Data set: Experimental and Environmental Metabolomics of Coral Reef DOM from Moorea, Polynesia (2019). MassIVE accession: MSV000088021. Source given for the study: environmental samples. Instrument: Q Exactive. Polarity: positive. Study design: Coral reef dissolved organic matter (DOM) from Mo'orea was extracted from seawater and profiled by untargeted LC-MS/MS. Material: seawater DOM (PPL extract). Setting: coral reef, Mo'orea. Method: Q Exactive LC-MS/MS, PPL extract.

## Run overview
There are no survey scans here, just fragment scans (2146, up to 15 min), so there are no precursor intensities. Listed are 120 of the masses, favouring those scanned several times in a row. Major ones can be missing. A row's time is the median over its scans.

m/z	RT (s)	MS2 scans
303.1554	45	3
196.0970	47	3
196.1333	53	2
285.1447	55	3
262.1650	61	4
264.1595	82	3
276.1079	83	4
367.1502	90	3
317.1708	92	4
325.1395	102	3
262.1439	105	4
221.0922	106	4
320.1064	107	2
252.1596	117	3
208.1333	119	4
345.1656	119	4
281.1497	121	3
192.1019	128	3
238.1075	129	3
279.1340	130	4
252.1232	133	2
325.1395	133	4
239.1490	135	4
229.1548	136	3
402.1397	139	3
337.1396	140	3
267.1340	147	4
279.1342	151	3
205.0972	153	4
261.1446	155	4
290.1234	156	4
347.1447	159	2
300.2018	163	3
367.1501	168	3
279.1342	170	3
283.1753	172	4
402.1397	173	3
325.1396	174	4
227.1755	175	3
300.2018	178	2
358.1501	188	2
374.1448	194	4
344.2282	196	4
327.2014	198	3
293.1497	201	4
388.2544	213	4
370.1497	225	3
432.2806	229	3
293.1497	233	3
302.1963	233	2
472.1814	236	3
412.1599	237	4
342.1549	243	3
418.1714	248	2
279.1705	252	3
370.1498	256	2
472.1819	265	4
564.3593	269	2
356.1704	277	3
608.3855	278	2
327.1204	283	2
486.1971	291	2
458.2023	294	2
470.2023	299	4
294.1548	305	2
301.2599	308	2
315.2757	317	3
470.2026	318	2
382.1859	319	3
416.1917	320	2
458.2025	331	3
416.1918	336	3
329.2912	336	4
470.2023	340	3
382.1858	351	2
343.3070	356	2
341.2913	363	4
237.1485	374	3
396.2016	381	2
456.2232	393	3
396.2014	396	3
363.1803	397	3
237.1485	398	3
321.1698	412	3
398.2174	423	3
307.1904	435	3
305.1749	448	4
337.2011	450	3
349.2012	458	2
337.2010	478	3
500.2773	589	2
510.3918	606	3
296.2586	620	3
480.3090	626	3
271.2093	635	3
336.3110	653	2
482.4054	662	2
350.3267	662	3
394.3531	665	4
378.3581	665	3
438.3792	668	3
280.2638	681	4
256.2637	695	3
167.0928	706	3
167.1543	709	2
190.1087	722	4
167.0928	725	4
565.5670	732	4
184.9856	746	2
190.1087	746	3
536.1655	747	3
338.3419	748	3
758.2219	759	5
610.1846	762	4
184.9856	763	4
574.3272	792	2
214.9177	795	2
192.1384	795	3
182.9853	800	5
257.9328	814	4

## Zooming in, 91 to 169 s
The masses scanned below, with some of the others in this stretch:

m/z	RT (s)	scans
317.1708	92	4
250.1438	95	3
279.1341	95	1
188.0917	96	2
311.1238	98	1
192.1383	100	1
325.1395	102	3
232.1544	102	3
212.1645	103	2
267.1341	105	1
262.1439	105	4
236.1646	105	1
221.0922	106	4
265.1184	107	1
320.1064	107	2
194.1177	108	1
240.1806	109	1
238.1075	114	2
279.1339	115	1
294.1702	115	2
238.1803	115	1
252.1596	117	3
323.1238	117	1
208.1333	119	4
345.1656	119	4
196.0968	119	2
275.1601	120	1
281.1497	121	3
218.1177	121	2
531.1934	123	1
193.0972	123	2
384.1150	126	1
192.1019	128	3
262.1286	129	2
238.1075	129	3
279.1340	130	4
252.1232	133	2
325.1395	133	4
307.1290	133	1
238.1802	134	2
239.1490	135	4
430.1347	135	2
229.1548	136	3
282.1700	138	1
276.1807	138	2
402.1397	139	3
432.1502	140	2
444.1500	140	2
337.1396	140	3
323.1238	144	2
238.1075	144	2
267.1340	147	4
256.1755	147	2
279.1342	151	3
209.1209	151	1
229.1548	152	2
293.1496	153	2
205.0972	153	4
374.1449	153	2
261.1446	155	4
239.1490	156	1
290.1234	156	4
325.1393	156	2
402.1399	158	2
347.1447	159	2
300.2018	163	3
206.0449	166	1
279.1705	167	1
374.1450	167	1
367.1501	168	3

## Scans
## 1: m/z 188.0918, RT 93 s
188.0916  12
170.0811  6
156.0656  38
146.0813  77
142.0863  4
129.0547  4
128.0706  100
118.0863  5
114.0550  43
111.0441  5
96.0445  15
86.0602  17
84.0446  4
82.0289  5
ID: Ion formula C8H14NO4+; adduct and structure open. Class: Organooxygen compounds.
Peak assignments: 82.0289 C4H4NO+ | 86.0602 C4H8NO+ | 96.0445 C5H6NO+ loss of C3H8O3 | 111.0441 C6H7O2+ loss of C2H7NO2 | 114.0550 C5H8NO2+ loss of C3H6O2 | 118.0863 C5H12NO2+ loss of C3H2O2 | 128.0706 C6H10NO2+ loss of C2H4O2 | 129.0547 C6H9O3+ loss of C2H5NO | 142.0863 C7H12NO2+ loss of CH2O2 | 146.0813 C6H12NO3+ loss of C2H2O | 156.0656 C7H10NO3+ loss of CH4O | 170.0811 C8H12NO3+ loss of H2O | 188.0916 C8H14NO4+ (precursor)

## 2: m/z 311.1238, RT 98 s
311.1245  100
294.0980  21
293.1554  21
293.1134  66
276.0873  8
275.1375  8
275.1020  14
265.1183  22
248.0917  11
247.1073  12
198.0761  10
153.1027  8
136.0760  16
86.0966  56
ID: Ion C14H19N2O6+, likely [M+H]+ of C14H18N2O6; structure open.
Peak assignments: 86.0966 C5H12N+ | 136.0760 C8H10NO+ | 153.1027 C8H13N2O+ | 198.0761 C9H12NO4+ | 247.1073 C13H15N2O3+ loss of CH2O2 + H2O | 248.0917 C13H14NO4+ loss of CH5NO2 | 265.1183 C13H17N2O4+ loss of CH2O2 | 275.1020 C14H15N2O4+ loss of 2 H2O | 276.0873 C14H14NO5+ loss of H2O + NH3 | 293.1134 C14H17N2O5+ loss of H2O | 294.0980 C14H16NO6+ loss of NH3 | 311.1245 C14H19N2O6+ (precursor)

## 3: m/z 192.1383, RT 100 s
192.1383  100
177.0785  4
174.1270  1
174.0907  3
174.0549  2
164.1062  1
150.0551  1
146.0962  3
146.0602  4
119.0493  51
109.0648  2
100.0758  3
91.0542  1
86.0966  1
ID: Ion formula C12H18NO+; adduct and structure open. Class: Benzene and substituted derivatives.
Peak assignments: 100.0758 C5H10NO+ loss of C7H8 | 119.0493 C8H7O+ loss of C4H11N | 146.0962 C10H12N+ loss of C2H6O | 192.1383 C12H18NO+ (precursor)

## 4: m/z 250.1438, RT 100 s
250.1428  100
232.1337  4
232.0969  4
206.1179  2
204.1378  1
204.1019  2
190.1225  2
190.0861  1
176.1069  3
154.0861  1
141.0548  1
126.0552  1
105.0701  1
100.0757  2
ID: Ion formula C14H20NO3+; adduct and structure open.
Peak assignments: 100.0757 C5H10NO+ | 105.0701 C8H9+ | 126.0552 C6H8NO2+ | 141.0548 C7H9O3+ | 154.0861 C8H12NO2+ loss of C6H8O | 176.1069 C11H14NO+ loss of C3H6O2 | 190.0861 C11H12NO2+ loss of C3H8O | 190.1225 C12H16NO+ loss of C2H4O2 | 204.1019 C12H14NO2+ loss of C2H6O | 204.1378 C13H18NO+ loss of CH2O2 | 206.1179 C12H16NO2+ loss of C2H4O | 232.1337 C14H18NO2+ loss of H2O | 250.1428 C14H20NO3+ (precursor)

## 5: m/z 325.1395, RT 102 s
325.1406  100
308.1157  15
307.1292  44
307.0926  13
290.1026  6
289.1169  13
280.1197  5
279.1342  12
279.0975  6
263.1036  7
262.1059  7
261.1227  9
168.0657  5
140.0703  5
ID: Ion formula C15H21N2O6+; adduct and structure open.
Peak assignments: 140.0703 C7H10NO2+ | 168.0657 C8H10NO3+ | 261.1227 C14H17N2O3+ loss of CH2O2 + H2O | 263.1036 C13H15N2O4+ loss of C2H6O2 | 279.0975 C13H15N2O5+ loss of C2H6O | 279.1342 C14H19N2O4+ loss of CH2O2 | 290.1026 C15H16NO5+ loss of H2O + NH3 | 307.1292 C15H19N2O5+ loss of H2O | 325.1406 C15H21N2O6+ (precursor)

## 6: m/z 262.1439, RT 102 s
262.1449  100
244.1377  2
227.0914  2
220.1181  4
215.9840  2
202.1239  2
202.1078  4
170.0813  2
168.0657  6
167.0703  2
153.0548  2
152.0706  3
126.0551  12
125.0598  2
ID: Ion formula C15H20NO3+; adduct and structure open.
Peak assignments: 125.0598 C7H9O2+ | 126.0551 C6H8NO2+ | 152.0706 C8H10NO2+ | 153.0548 C8H9O3+ | 167.0703 C9H11O3+ loss of C6H9N | 168.0657 C8H10NO3+ loss of C7H10 | 170.0813 C8H12NO3+ loss of C7H8 | 262.1449 C15H20NO3+ (precursor)

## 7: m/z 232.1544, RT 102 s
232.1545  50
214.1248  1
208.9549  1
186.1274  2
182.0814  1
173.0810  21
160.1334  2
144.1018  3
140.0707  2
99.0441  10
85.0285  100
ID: Lipid: CAR 4:0 (C11H21NO4, [M+H]+).
Peak assignments: 85.0285 C4H5O2+ | 99.0441 C5H7O2+ | 173.0810 C8H13O4+ loss of C3H9N | 232.1545 C11H22NO4+ (precursor)

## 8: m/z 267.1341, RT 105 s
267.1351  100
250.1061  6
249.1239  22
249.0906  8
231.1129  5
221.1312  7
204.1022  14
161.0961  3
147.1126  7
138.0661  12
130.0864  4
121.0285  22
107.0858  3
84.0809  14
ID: Ion C13H19N2O4+, likely [M+H]+ of C13H18N2O4; structure open.
Candidates for C13H18N2O4 [M+H]+, with the chance of each: 2-amino-6-[(2-hydroxybenzoyl)amino]hexanoic acid, NC(CCCCNC(=O)c1ccccc1O)C(=O)O: 17% | 6-amino-2-[(4-hydroxybenzoyl)amino]hexanoic acid, NCCCCC(NC(=O)c1ccc(O)cc1)C(=O)O: 6% | 6-amino-2-[(2-hydroxybenzoyl)amino]hexanoic acid, NCCCCC(NC(=O)c1ccccc1O)C(=O)O: 5% | NCCCCC(NC(=O)c1cccc(O)c1)C(=O)O (in silico): 5% | NCCCCC(NC(=O)C=Cc1ccco1)C(=O)O (in silico): 3% | something else: 64%
Peak assignments: 84.0809 C5H10N+ | 107.0858 C8H11+ | 121.0285 C7H5O2+ | 130.0864 C6H12NO2+ | 147.1126 C6H15N2O2+ | 161.0961 C11H13O+ | 204.1022 C12H14NO2+ loss of CH5NO2 | 231.1129 C13H15N2O2+ loss of 2 H2O | 249.1239 C13H17N2O3+ loss of H2O | 267.1351 C13H19N2O4+ (precursor)

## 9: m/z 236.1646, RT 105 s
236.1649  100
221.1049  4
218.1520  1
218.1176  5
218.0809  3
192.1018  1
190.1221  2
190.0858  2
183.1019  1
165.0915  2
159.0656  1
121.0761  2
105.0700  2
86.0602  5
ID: Ion formula C14H22NO2+; adduct and structure open.

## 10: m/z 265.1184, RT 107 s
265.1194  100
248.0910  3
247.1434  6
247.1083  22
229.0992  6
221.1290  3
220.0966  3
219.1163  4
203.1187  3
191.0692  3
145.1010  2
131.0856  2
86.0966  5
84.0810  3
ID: Ion formula C13H17N2O4+; adduct and structure open.
Peak assignments: 84.0810 C5H10N+ | 86.0966 C5H12N+ | 131.0856 C10H11+ | 145.1010 C11H13+ | 203.1187 C12H15N2O+ loss of CH2O3 | 220.0966 C12H14NO3+ loss of CH3NO | 221.1290 C12H17N2O2+ loss of CO2 | 247.1083 C13H15N2O3+ loss of H2O | 248.0910 C13H14NO4+ loss of NH3 | 265.1194 C13H17N2O4+ (precursor)

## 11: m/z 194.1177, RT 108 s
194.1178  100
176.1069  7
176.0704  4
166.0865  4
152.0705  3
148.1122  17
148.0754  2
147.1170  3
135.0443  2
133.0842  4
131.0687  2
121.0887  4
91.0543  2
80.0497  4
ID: Ion C11H16NO2+, likely [M+H]+ of C11H15NO2; structure open.
Peak assignments: 80.0497 C5H6N+ | 91.0543 C7H7+ | 121.0887 C8H11N+• | 135.0443 C8H7O2+ loss of C3H9N | 148.0754 C9H10NO+ loss of C2H6O | 148.1122 C10H14N+ loss of CH2O2 | 152.0705 C8H10NO2+ loss of C3H6 | 166.0865 C9H12NO2+ loss of C2H4 | 176.1069 C11H14NO+ loss of H2O | 194.1178 C11H16NO2+ (precursor)

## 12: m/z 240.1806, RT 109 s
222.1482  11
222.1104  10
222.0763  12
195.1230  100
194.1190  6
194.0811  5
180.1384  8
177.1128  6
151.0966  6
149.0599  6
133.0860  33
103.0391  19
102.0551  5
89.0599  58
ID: Ion C10H26NO5+, likely [M+NH4]+ of C10H22O5; structure open. Class: Organooxygen compounds.
Candidates for C10H22O5 [M+NH4]+, with the chance of each: 3,6,9,12-Tetraoxatetradecan-1-ol, CCOCCOCCOCCOCCO: 43% | something else: 57%
Peak assignments: 89.0599 C4H9O2+ | 103.0391 C4H7O3+ | 151.0966 C6H15O4+ loss of C4H11NO | 177.1128 C8H17O4+ | 195.1230 C8H19O5+ loss of C2H7N

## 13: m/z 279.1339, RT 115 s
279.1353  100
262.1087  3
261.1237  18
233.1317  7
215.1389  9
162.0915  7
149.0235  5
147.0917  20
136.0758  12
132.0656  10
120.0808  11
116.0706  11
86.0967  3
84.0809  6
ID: Ion formula C14H19N2O4+; adduct and structure open.
Peak assignments: 84.0809 C5H10N+ | 86.0967 C5H12N+ | 116.0706 C5H10NO2+ | 120.0808 C8H10N+ | 132.0656 C5H10NO3+ | 136.0758 C8H10NO+ | 147.0917 C9H11N2+ | 149.0235 C8H5O3+ | 162.0915 C10H12NO+ | 261.1237 C14H17N2O3+ loss of H2O | 279.1353 C14H19N2O4+ (precursor)

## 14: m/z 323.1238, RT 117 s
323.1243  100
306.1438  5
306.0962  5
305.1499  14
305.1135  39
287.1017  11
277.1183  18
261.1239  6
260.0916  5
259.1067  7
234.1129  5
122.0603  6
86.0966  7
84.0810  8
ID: Ion formula C15H19N2O6+; adduct and structure open.
Peak assignments: 84.0810 C5H10N+ | 86.0966 C5H12N+ | 122.0603 C7H8NO+ | 234.1129 C13H16NO3+ loss of C2H3NO3 | 260.0916 C14H14NO4+ loss of CH5NO2 | 261.1239 C14H17N2O3+ loss of CH2O3 | 277.1183 C14H17N2O4+ loss of CH2O2 | 305.1135 C15H17N2O5+ loss of H2O | 323.1243 C15H19N2O6+ (precursor)

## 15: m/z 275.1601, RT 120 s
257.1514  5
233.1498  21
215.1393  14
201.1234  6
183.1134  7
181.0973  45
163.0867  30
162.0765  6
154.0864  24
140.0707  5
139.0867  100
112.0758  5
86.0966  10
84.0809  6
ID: Ion formula C12H23N2O5+; adduct and structure open.
Peak assignments: 84.0809 C5H10N+ | 86.0966 C5H12N+ | 112.0758 C6H10NO+ | 139.0867 C7H11N2O+ | 140.0707 C7H10NO2+ | 154.0864 C8H12NO2+ | 162.0765 C6H12NO4+ | 163.0867 C9H11N2O+ | 181.0973 C9H13N2O2+ | 183.1134 C9H15N2O2+ loss of C3H8O3 | 201.1234 C9H17N2O3+ loss of C3H6O2 | 215.1393 C10H19N2O3+ loss of C2H4O2 | 233.1498 C10H21N2O4+ loss of C2H2O

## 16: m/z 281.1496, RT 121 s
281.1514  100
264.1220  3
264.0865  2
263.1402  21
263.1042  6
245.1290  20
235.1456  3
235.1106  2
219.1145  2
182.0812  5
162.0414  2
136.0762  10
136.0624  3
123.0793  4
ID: Ion formula C14H21N2O4+; adduct and structure open.
Peak assignments: 136.0624 C7H8N2O+• | 136.0762 C8H10NO+ | 182.0812 C9H12NO3+ loss of C5H9NO | 245.1290 C14H17N2O2+ loss of 2 H2O | 263.1402 C14H19N2O3+ loss of H2O | 281.1514 C14H21N2O4+ (precursor)

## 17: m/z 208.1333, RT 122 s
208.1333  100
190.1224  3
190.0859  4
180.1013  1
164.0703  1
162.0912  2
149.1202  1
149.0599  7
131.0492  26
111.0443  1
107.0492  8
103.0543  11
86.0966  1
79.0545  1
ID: Ion formula C12H18NO2+; adduct and structure open.
Peak assignments: 79.0545 C6H7+ | 103.0543 C8H7+ | 107.0492 C7H7O+ | 131.0492 C9H7O+ | 149.0599 C9H9O2+ loss of C3H9N | 162.0912 C10H12NO+ loss of C2H6O | 190.1224 C12H16NO+ loss of H2O | 208.1333 C12H18NO2+ (precursor)

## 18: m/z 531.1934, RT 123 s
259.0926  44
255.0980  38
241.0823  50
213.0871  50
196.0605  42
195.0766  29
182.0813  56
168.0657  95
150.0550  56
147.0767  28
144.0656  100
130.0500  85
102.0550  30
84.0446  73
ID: Ion C21H31N4O12+, likely [M+H]+ of C21H30N4O12; structure open. Class: Carboxylic acids and derivatives.
Peak assignments: 84.0446 C4H6NO+ | 102.0550 C4H8NO2+ | 130.0500 C5H8NO3+ | 144.0656 C6H10NO3+ | 147.0767 C5H11N2O3+ | 150.0550 C8H8NO2+ | 168.0657 C8H10NO3+ | 182.0813 C9H12NO3+ | 195.0766 C9H11N2O3+ | 196.0605 C9H10NO4+ | 213.0871 C9H13N2O4+ | 241.0823 C10H13N2O5+ | 255.0980 C11H15N2O5+ | 259.0926 C10H15N2O6+

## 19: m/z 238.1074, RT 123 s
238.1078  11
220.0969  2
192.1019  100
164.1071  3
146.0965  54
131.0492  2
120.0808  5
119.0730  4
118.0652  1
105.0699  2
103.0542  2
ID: Ion C12H16NO4+, likely [M+H]+ of C12H15NO4; structure open. Class: Carboxylic acids and derivatives.
Peak assignments: 120.0808 C8H10N+ | 146.0965 C10H12N+ loss of C2H4O4 | 192.1019 C11H14NO2+ loss of CH2O2 | 238.1078 C12H16NO4+ (precursor)

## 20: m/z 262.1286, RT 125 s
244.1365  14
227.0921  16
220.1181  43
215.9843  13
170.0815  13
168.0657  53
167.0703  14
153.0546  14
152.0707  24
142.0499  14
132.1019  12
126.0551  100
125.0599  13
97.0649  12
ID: Ion formula C11H20NO6+; adduct and structure open.
Peak assignments: 97.0649 C6H9O+ | 125.0599 C7H9O2+ | 126.0551 C6H8NO2+ | 132.1019 C6H14NO2+ | 142.0499 C6H8NO3+ | 152.0707 C8H10NO2+ | 153.0546 C8H9O3+ | 167.0703 C9H11O3+ | 168.0657 C8H10NO3+ | 170.0815 C8H12NO3+ loss of C3H8O3 | 220.1181 C9H18NO5+ loss of C2H2O | 227.0921 C11H15O5+ loss of H2O + NH3

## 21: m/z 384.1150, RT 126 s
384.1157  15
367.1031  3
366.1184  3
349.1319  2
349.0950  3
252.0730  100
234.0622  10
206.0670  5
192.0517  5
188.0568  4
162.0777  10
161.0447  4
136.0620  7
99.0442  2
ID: [M+H]+, C14H17N5O8, O=C(O)CC(Nc1ncnc2c1ncn2C1OC(CO)C(O)C1O)C(=O)O, S-N6-succinyladenosine [level 2].
Peak assignments: 136.0620 C5H6N5+ protonated adenine | 162.0777 C7H8N5+ | 188.0568 C8H6N5O+ | 192.0517 C7H6N5O2+ | 234.0622 C9H8N5O3+ | 252.0730 C9H10N5O4+ (piece *n1cnc2c(NC(CC(=O)O)C(=O)O)ncnc21) | 384.1157 C14H18N5O8+ (precursor)

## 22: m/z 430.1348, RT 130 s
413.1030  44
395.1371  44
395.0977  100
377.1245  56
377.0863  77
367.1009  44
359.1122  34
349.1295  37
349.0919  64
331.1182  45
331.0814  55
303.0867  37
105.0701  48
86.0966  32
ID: Ion formula C18H24NO11+; adduct and structure open.
Peak assignments: 105.0701 C8H9+ | 303.0867 C16H15O6+ | 331.0814 C17H15O7+ | 349.0919 C17H17O8+ | 377.0863 C18H17O9+ loss of 2 H2O + NH3 | 395.0977 C18H19O10+ loss of H2O + NH3

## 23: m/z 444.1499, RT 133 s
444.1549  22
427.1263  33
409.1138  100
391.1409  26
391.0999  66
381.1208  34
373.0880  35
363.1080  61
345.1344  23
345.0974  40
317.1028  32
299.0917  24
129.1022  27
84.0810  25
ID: Ion formula C19H26NO11+; adduct and structure open.
Peak assignments: 299.0917 C17H15O5+ | 317.1028 C17H17O6+ | 345.0974 C18H17O7+ | 363.1080 C18H19O8+ | 409.1138 C19H21O10+ loss of H2O + NH3 | 444.1549 C19H26NO11+ (precursor)

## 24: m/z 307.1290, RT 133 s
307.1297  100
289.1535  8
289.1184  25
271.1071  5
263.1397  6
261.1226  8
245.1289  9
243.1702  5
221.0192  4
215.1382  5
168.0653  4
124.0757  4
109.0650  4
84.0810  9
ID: Ion formula C15H19N2O5+; adduct and structure open.
Peak assignments: 84.0810 C5H10N+ | 109.0650 C7H9O+ | 124.0757 C7H10NO+ | 168.0653 C8H10NO3+ | 221.0192 C9H5N2O5+ loss of C6H14 | 245.1289 C14H17N2O2+ loss of CH2O3 | 261.1226 C14H17N2O3+ loss of CH2O2 | 263.1397 C14H19N2O3+ loss of CO2 | 271.1071 C15H15N2O3+ loss of 2 H2O | 289.1184 C15H17N2O4+ loss of H2O | 307.1297 C15H19N2O5+ (precursor)

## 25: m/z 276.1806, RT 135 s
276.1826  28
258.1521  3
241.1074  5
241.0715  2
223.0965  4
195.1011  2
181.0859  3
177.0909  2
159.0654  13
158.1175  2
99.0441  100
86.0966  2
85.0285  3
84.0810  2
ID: Ion formula C13H26NO5+; adduct and structure open.
Peak assignments: 99.0441 C5H7O2+ | 159.0654 C7H11O4+ | 276.1826 C13H26NO5+ (precursor)

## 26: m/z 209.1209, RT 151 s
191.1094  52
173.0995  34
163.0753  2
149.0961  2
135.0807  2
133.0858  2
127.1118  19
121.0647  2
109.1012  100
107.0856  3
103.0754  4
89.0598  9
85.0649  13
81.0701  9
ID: Ion C9H21O3S+, likely [M+H]+ of C9H20O3S; structure open.
Peak assignments: 81.0701 C6H9+ | 85.0649 C5H9O+ | 89.0598 C4H9O2+ | 109.1012 C8H13+ | 127.1118 C8H15O+ | 173.0995 C9H17OS+ loss of 2 H2O | 191.1094 C9H19O2S+ loss of H2O

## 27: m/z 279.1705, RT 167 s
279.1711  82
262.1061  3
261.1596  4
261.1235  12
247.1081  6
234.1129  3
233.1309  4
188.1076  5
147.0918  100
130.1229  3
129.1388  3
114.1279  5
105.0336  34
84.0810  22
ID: Best ion formula, uncertain: C15H23N2O3+.
Peak assignments: 84.0810 C5H10N+ | 105.0336 C7H5O+ | 114.1279 C7H16N+ | 147.0918 C9H11N2+ | 188.1076 C12H14NO+ loss of C3H9NO2 | 261.1596 C15H21N2O2+ loss of H2O | 279.1711 C15H23N2O3+ (precursor)

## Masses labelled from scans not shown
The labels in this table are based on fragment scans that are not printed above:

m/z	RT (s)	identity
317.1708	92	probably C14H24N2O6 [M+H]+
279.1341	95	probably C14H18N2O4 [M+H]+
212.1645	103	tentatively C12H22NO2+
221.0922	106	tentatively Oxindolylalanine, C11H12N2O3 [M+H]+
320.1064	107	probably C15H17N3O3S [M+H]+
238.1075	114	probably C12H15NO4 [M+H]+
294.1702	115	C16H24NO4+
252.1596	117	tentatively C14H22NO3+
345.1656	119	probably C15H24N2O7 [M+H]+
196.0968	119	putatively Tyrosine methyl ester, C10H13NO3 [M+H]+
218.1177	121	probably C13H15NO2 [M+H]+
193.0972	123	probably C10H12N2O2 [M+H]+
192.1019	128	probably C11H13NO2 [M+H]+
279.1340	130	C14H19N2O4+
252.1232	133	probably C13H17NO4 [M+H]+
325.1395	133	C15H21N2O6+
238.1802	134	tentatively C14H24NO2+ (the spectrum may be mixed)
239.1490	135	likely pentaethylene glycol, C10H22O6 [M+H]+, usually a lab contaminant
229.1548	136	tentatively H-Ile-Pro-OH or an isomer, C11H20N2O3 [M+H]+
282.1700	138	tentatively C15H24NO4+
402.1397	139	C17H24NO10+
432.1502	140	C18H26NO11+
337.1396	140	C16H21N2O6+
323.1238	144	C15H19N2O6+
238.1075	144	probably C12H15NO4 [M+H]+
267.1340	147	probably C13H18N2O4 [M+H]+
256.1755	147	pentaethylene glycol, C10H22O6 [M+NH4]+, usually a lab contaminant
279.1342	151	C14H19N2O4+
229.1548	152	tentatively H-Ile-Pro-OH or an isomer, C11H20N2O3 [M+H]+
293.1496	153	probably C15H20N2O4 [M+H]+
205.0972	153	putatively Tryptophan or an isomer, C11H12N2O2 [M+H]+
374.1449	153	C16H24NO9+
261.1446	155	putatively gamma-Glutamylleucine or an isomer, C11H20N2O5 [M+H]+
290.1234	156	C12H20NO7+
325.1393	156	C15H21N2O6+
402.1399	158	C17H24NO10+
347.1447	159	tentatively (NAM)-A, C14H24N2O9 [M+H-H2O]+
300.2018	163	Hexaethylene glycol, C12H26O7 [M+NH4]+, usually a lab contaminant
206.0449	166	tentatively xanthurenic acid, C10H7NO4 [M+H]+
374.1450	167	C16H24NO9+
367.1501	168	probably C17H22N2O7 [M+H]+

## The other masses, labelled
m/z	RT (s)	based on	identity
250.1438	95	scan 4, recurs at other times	C14H20NO3+ (perhaps background, or a peak's tail)
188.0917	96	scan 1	C8H14NO4+
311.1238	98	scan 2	probably C14H18N2O6 [M+H]+
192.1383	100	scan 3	C12H18NO+
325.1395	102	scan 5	C15H21N2O6+
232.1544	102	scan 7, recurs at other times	CAR 4:0, C11H21NO4 [M+H]+ (perhaps background, or a peak's tail)
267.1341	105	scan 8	probably C13H18N2O4 [M+H]+
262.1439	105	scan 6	C15H20NO3+
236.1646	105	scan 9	probably C14H22NO2+
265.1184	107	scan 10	C13H17N2O4+
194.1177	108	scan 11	probably C11H15NO2 [M+H]+
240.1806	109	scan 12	probably C10H22O5 [M+NH4]+
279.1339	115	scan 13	C14H19N2O4+
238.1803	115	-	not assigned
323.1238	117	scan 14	C15H19N2O6+
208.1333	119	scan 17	C12H18NO2+
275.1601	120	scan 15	C12H23N2O5+
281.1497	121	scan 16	C14H21N2O4+
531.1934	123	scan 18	probably C21H30N4O12 [M+H]+
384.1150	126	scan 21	putatively S-N6-succinyladenosine, C14H17N5O8 [M+H]+
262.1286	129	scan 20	C11H20NO6+
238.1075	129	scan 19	probably C12H15NO4 [M+H]+
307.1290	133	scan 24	C15H19N2O5+
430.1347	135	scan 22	C18H24NO11+
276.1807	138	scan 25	C13H26NO5+
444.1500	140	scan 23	C19H26NO11+
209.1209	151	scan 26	probably C9H20O3S [M+H]+
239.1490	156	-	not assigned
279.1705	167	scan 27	tentatively C15H23N2O3+